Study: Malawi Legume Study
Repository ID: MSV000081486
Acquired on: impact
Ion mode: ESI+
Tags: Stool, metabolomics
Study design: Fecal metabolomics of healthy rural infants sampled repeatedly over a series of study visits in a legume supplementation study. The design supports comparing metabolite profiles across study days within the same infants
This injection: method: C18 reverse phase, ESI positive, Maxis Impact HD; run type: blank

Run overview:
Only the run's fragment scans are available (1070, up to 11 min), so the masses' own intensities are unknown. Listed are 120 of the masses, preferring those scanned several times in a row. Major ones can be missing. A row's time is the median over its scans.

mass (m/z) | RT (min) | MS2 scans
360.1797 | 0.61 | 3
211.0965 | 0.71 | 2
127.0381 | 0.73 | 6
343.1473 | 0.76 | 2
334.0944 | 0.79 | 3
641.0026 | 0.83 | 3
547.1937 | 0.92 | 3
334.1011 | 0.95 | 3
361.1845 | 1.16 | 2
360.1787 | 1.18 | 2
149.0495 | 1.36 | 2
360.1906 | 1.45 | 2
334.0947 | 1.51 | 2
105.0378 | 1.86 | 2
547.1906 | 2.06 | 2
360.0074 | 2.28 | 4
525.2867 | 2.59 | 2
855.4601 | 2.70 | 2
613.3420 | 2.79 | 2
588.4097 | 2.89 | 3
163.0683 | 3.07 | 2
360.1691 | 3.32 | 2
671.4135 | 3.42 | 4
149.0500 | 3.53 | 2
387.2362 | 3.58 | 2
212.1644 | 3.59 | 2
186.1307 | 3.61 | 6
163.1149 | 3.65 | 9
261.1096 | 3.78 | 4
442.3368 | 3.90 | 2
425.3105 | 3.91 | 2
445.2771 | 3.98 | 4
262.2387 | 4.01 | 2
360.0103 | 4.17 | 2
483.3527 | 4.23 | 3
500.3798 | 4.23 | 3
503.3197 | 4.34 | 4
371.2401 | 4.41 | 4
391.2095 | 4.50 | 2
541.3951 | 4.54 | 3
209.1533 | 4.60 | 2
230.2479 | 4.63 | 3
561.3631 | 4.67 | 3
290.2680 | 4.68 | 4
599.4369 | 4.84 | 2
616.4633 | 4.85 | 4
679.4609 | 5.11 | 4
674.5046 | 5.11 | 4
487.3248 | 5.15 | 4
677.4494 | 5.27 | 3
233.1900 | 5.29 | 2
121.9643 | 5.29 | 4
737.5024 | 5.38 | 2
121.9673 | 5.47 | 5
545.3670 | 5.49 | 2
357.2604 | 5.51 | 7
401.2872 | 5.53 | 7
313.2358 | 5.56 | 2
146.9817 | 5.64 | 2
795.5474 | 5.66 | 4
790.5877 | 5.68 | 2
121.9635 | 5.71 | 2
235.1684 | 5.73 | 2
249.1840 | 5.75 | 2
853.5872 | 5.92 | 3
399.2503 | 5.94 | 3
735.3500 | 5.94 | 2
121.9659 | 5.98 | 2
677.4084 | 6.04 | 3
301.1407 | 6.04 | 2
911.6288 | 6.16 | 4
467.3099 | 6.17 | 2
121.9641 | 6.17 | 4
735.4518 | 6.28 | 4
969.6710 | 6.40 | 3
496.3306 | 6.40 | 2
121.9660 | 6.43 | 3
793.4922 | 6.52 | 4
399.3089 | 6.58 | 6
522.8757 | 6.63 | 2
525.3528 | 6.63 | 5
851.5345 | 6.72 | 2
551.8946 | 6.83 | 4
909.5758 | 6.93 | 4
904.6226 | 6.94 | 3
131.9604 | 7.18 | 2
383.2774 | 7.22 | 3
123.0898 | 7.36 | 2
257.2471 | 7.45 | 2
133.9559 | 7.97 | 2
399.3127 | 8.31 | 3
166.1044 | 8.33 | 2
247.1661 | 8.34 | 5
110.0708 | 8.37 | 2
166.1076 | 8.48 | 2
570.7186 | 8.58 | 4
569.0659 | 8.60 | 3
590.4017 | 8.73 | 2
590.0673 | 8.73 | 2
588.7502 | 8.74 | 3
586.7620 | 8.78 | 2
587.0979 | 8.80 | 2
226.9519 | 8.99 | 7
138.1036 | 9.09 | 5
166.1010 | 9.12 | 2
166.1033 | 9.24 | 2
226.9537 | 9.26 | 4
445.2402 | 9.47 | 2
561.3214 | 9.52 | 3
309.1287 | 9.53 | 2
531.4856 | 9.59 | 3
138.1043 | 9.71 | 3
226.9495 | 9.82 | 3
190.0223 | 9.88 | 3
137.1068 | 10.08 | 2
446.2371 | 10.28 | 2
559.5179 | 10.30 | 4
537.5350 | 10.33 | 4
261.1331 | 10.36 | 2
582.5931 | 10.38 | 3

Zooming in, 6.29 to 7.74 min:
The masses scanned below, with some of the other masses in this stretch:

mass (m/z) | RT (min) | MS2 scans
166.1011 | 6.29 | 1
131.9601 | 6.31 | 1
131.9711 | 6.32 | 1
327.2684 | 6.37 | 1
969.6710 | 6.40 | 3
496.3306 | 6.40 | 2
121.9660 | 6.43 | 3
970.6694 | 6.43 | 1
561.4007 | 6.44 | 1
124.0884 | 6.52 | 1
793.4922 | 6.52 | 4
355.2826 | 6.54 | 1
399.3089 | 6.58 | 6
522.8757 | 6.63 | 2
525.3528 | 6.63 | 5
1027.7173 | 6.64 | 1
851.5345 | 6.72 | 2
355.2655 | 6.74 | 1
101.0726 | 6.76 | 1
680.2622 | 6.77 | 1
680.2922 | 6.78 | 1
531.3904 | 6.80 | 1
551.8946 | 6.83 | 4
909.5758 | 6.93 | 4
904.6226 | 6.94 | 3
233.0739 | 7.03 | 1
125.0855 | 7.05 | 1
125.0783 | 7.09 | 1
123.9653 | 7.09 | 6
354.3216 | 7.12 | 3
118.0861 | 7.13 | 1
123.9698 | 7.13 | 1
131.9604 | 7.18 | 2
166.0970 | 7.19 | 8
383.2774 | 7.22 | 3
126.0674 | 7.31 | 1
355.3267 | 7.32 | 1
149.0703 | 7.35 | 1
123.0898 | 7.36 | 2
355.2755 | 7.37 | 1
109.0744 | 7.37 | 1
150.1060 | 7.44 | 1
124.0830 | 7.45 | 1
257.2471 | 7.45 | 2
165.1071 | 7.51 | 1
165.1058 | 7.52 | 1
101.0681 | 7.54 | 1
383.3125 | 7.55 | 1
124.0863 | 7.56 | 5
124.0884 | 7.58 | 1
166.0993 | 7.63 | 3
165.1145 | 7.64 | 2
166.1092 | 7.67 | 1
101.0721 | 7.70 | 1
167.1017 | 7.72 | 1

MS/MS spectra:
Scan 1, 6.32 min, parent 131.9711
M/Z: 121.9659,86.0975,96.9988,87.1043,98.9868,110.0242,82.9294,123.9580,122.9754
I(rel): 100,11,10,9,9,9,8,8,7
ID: Not annotated.

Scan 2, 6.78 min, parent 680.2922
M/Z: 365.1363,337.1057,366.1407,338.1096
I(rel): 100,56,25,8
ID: Formula candidates: C33H46NO14+ 0.19.

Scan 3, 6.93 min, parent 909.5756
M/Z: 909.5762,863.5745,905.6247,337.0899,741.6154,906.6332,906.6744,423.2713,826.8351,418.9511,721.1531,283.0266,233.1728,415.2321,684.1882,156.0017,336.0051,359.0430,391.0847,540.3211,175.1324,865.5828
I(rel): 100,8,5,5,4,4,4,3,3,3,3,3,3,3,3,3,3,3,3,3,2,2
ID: Neutral losses: CO2 to 865.5828, CH2O2 to 863.5745.

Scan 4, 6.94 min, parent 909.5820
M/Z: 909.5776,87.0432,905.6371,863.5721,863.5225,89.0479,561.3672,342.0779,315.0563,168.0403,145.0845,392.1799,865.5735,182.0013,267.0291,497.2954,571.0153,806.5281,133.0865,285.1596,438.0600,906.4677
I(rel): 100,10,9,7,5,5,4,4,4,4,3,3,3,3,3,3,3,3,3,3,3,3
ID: Neutral losses: CH2O2 to 863.5721. Fragments with one fitting formula: 87.0432 C4H7O2+.

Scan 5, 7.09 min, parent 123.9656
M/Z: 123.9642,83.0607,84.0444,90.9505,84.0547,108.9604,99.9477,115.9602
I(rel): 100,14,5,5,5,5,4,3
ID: No annotation.

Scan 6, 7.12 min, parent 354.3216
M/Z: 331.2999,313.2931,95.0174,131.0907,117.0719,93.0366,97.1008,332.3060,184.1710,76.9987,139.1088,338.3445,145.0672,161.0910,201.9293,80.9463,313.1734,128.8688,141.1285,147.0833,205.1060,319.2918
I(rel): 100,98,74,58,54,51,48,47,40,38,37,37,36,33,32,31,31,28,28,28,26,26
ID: Fragments with one fitting formula: 141.1285 C9H17O+, 97.1008 C7H13+.

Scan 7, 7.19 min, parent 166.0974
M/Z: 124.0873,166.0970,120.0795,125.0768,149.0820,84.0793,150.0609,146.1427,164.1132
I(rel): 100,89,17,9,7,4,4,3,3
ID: Neutral losses: C2H2O to 124.0873. Formula candidates: C8H12N3O+ 0.08.

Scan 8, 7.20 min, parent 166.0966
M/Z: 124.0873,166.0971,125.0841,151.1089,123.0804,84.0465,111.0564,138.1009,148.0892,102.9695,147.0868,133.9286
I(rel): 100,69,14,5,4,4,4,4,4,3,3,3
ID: Formula candidates: C8H12N3O+ 0.69. Top candidate: [M+H]+ of C8H11N3O.

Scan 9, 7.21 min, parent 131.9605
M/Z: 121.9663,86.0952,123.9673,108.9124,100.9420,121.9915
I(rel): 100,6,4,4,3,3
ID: Likely inorganic or metal-containing ion. Estimated probability 0.80.

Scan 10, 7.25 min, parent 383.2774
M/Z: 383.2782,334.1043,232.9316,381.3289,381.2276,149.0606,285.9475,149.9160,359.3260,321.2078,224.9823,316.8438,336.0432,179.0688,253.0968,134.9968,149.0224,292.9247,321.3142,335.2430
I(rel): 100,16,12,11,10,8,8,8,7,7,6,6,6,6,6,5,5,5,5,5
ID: Tentative composition C22H39O5+. This scan alone may not settle the call.

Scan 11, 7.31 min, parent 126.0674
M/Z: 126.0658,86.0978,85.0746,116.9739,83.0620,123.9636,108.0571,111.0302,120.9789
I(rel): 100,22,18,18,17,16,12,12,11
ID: Tentative composition C5H8N3O+. This scan alone may not settle the call.

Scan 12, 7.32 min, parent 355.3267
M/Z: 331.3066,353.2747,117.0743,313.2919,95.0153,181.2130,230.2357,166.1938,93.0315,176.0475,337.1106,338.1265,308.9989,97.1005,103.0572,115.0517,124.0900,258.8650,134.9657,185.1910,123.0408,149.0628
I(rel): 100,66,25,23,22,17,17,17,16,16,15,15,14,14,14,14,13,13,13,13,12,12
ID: Fragments with one fitting formula: 97.1005 C7H13+.

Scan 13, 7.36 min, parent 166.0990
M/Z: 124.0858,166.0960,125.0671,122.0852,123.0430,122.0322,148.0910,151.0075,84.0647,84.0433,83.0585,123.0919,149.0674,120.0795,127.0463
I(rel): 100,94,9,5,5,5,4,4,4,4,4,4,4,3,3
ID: Formula candidates: C8H12N3O+ 0.46.

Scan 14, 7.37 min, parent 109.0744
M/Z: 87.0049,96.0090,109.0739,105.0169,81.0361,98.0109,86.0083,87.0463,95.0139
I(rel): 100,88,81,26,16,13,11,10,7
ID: No annotation.

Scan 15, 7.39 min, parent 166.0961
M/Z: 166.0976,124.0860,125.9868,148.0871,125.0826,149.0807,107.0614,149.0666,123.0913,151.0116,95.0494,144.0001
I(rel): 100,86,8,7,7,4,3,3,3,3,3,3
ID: Likely formula C8H11N3O ([M+H]+, ion C8H12N3O+). Estimated probability 0.85.
Assigned peaks: 107.0614 = C6H7N2+ (C2H5NO lost); 124.0860 = C6H10N3+ (C2H2O lost); 148.0871 = C8H10N3+ (H2O lost); 166.0976 = C8H12N3O+ (precursor)
Chance of each structure for C8H11N3O [M+H]+: CC(=O)Nc1ccc(C)c(N)n1 (in silico) (0.08); CC(=O)Nc1cc(C)cc(N)n1 (in silico) (0.04); CC(=O)Nc1nc(N)ccc1C (in silico) (0.03); something else (0.85)

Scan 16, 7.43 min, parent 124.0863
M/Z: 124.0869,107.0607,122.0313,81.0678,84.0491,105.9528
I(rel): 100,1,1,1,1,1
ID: Tentative composition C6H10N3+.

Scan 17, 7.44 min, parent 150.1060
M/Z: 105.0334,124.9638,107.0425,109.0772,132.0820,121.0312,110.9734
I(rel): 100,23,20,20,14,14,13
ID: Not annotated.

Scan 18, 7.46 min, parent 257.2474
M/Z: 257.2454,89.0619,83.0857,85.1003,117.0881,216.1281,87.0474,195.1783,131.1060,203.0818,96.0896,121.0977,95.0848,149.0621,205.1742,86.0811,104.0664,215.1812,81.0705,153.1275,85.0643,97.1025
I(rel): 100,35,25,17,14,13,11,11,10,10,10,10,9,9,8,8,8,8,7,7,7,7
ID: Ion formula C16H33O2+; adduct and structure open.

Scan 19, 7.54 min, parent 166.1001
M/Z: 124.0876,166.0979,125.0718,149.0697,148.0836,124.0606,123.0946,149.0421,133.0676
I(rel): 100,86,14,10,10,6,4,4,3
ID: Likely formula C8H11N3O ([M+H]+, ion C8H12N3O+). Estimated probability 0.84.
Assigned peaks: 124.0876 = C6H10N3+ (C2H2O lost); 125.0718 = C6H9N2O+ (C2H3N lost); 166.0979 = C8H12N3O+ (precursor)
Chance of each structure for C8H11N3O [M+H]+: CC(=O)Nc1ccc(C)c(N)n1 (in silico) (0.05); CC(=O)Nc1nc(N)ccc1C (in silico) (0.05); something else (0.90)

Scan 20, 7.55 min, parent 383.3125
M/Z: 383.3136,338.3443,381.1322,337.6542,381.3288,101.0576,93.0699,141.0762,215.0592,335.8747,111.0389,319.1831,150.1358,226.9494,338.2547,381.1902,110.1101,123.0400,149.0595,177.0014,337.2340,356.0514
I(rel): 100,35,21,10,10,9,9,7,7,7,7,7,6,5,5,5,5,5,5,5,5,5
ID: Neutral losses: C2H7N to 338.2547. Fragments with one fitting formula: 141.0762 C5H9N4O+, 93.0699 C7H9+.

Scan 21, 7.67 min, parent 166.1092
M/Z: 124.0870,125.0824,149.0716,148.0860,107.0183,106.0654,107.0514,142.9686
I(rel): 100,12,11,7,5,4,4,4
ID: Likely formula C7H11N5 ([M+H]+, ion C7H12N5+). Estimated probability 0.93.
Assigned peaks: 124.0870 = C6H10N3+ (CH2N2 lost); 125.0824 = C5H9N4+ (C2H3N lost)
Chance of each structure for C7H11N5 [M+H]+: 2-(4,6-dimethylpyrimidin-2-yl)guanidine, Cc1cc(C)nc(N=C(N)N)n1 (0.21); 2-(2,6-dimethylpyrimidin-4-yl)guanidine, Cc1cc(N=C(N)N)nc(C)n1 (0.08); something else (0.71)

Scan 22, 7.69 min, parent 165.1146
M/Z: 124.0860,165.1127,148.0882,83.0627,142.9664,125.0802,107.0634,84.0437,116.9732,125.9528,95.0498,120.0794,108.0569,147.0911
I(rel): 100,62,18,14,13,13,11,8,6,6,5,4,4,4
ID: Tentative composition C8H13N4+. This scan alone may not settle the call. Estimated probability 0.59.
Assigned peaks: 124.0860 = C6H10N3+ (C2H3N lost); 148.0882 = C8H10N3+ (NH3 lost); 165.1127 = C8H13N4+ (precursor)

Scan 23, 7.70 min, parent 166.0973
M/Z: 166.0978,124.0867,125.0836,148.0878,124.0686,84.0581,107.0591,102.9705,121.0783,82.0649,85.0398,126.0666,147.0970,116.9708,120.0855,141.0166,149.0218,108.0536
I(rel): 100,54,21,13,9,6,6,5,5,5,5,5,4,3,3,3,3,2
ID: Likely formula C8H11N3O ([M+H]+, ion C8H12N3O+). Estimated probability 0.92.
Assigned peaks: 82.0649 = C5H8N+ (C3H4N2O lost); 85.0398 = C3H5N2O+ (C5H7N lost); 124.0867 = C6H10N3+ (C2H2O lost); 126.0666 = C5H8N3O+ (C3H4 lost); 148.0878 = C8H10N3+ (H2O lost); 166.0978 = C8H12N3O+ (precursor)
Chance of each structure for C8H11N3O [M+H]+: N-(4,6-dimethylpyrimidin-2-yl)acetamide, CC(=O)Nc1nc(C)cc(C)n1 (0.06); CC(=O)Nc1cnc(C)nc1C (in silico) (0.03); N-(2,5-dimethylpyrimidin-4-yl)acetamide, CC(=O)Nc1nc(C)ncc1C (in silico) (0.03); something else (0.88)

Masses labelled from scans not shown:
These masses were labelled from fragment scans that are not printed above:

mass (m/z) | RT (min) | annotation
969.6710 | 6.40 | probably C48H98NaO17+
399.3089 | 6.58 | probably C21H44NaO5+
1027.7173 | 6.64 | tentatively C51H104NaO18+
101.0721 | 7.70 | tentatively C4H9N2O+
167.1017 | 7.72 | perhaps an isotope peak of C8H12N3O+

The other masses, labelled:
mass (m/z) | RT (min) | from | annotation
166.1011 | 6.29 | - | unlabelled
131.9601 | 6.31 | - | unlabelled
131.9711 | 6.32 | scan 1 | unlabelled
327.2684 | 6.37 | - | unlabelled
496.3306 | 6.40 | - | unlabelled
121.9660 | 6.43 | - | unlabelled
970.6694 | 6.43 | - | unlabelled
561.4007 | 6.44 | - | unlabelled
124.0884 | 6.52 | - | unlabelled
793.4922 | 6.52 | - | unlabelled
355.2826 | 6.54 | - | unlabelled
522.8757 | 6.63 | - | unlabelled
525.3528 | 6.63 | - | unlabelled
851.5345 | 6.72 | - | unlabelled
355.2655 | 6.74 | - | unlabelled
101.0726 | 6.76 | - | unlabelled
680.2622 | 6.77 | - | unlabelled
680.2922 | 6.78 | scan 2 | unlabelled
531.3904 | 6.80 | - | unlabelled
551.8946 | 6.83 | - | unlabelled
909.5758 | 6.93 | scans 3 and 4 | unlabelled
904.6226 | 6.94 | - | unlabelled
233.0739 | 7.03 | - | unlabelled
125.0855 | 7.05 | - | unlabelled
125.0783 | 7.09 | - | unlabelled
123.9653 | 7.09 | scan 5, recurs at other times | unlabelled (perhaps background, or a peak's tail)
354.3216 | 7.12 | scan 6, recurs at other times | unlabelled (perhaps background, or a peak's tail)
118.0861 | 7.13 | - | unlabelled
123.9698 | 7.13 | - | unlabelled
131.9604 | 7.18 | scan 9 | probably an inorganic or metal-containing ion
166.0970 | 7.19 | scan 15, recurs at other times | probably C8H11N3O [M+H]+ (perhaps background, or a peak's tail)
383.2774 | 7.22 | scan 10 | tentatively C22H39O5+
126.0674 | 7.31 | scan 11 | tentatively C5H8N3O+
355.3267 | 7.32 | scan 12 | unlabelled
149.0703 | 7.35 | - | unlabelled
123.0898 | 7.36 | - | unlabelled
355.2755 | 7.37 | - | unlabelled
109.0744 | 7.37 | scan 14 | unlabelled
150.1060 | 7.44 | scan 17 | unlabelled
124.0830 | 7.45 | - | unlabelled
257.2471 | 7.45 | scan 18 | probably C16H33O2+
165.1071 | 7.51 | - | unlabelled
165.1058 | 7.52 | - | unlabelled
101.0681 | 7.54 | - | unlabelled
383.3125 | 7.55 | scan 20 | unlabelled
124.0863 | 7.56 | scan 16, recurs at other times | tentatively C6H10N3+ (perhaps background, or a peak's tail)
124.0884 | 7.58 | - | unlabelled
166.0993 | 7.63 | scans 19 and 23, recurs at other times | probably C8H11N3O [M+H]+ (perhaps background, or a peak's tail)
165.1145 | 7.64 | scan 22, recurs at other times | tentatively C8H13N4+ (perhaps background, or a peak's tail)
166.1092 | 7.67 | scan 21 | probably C7H11N5 [M+H]+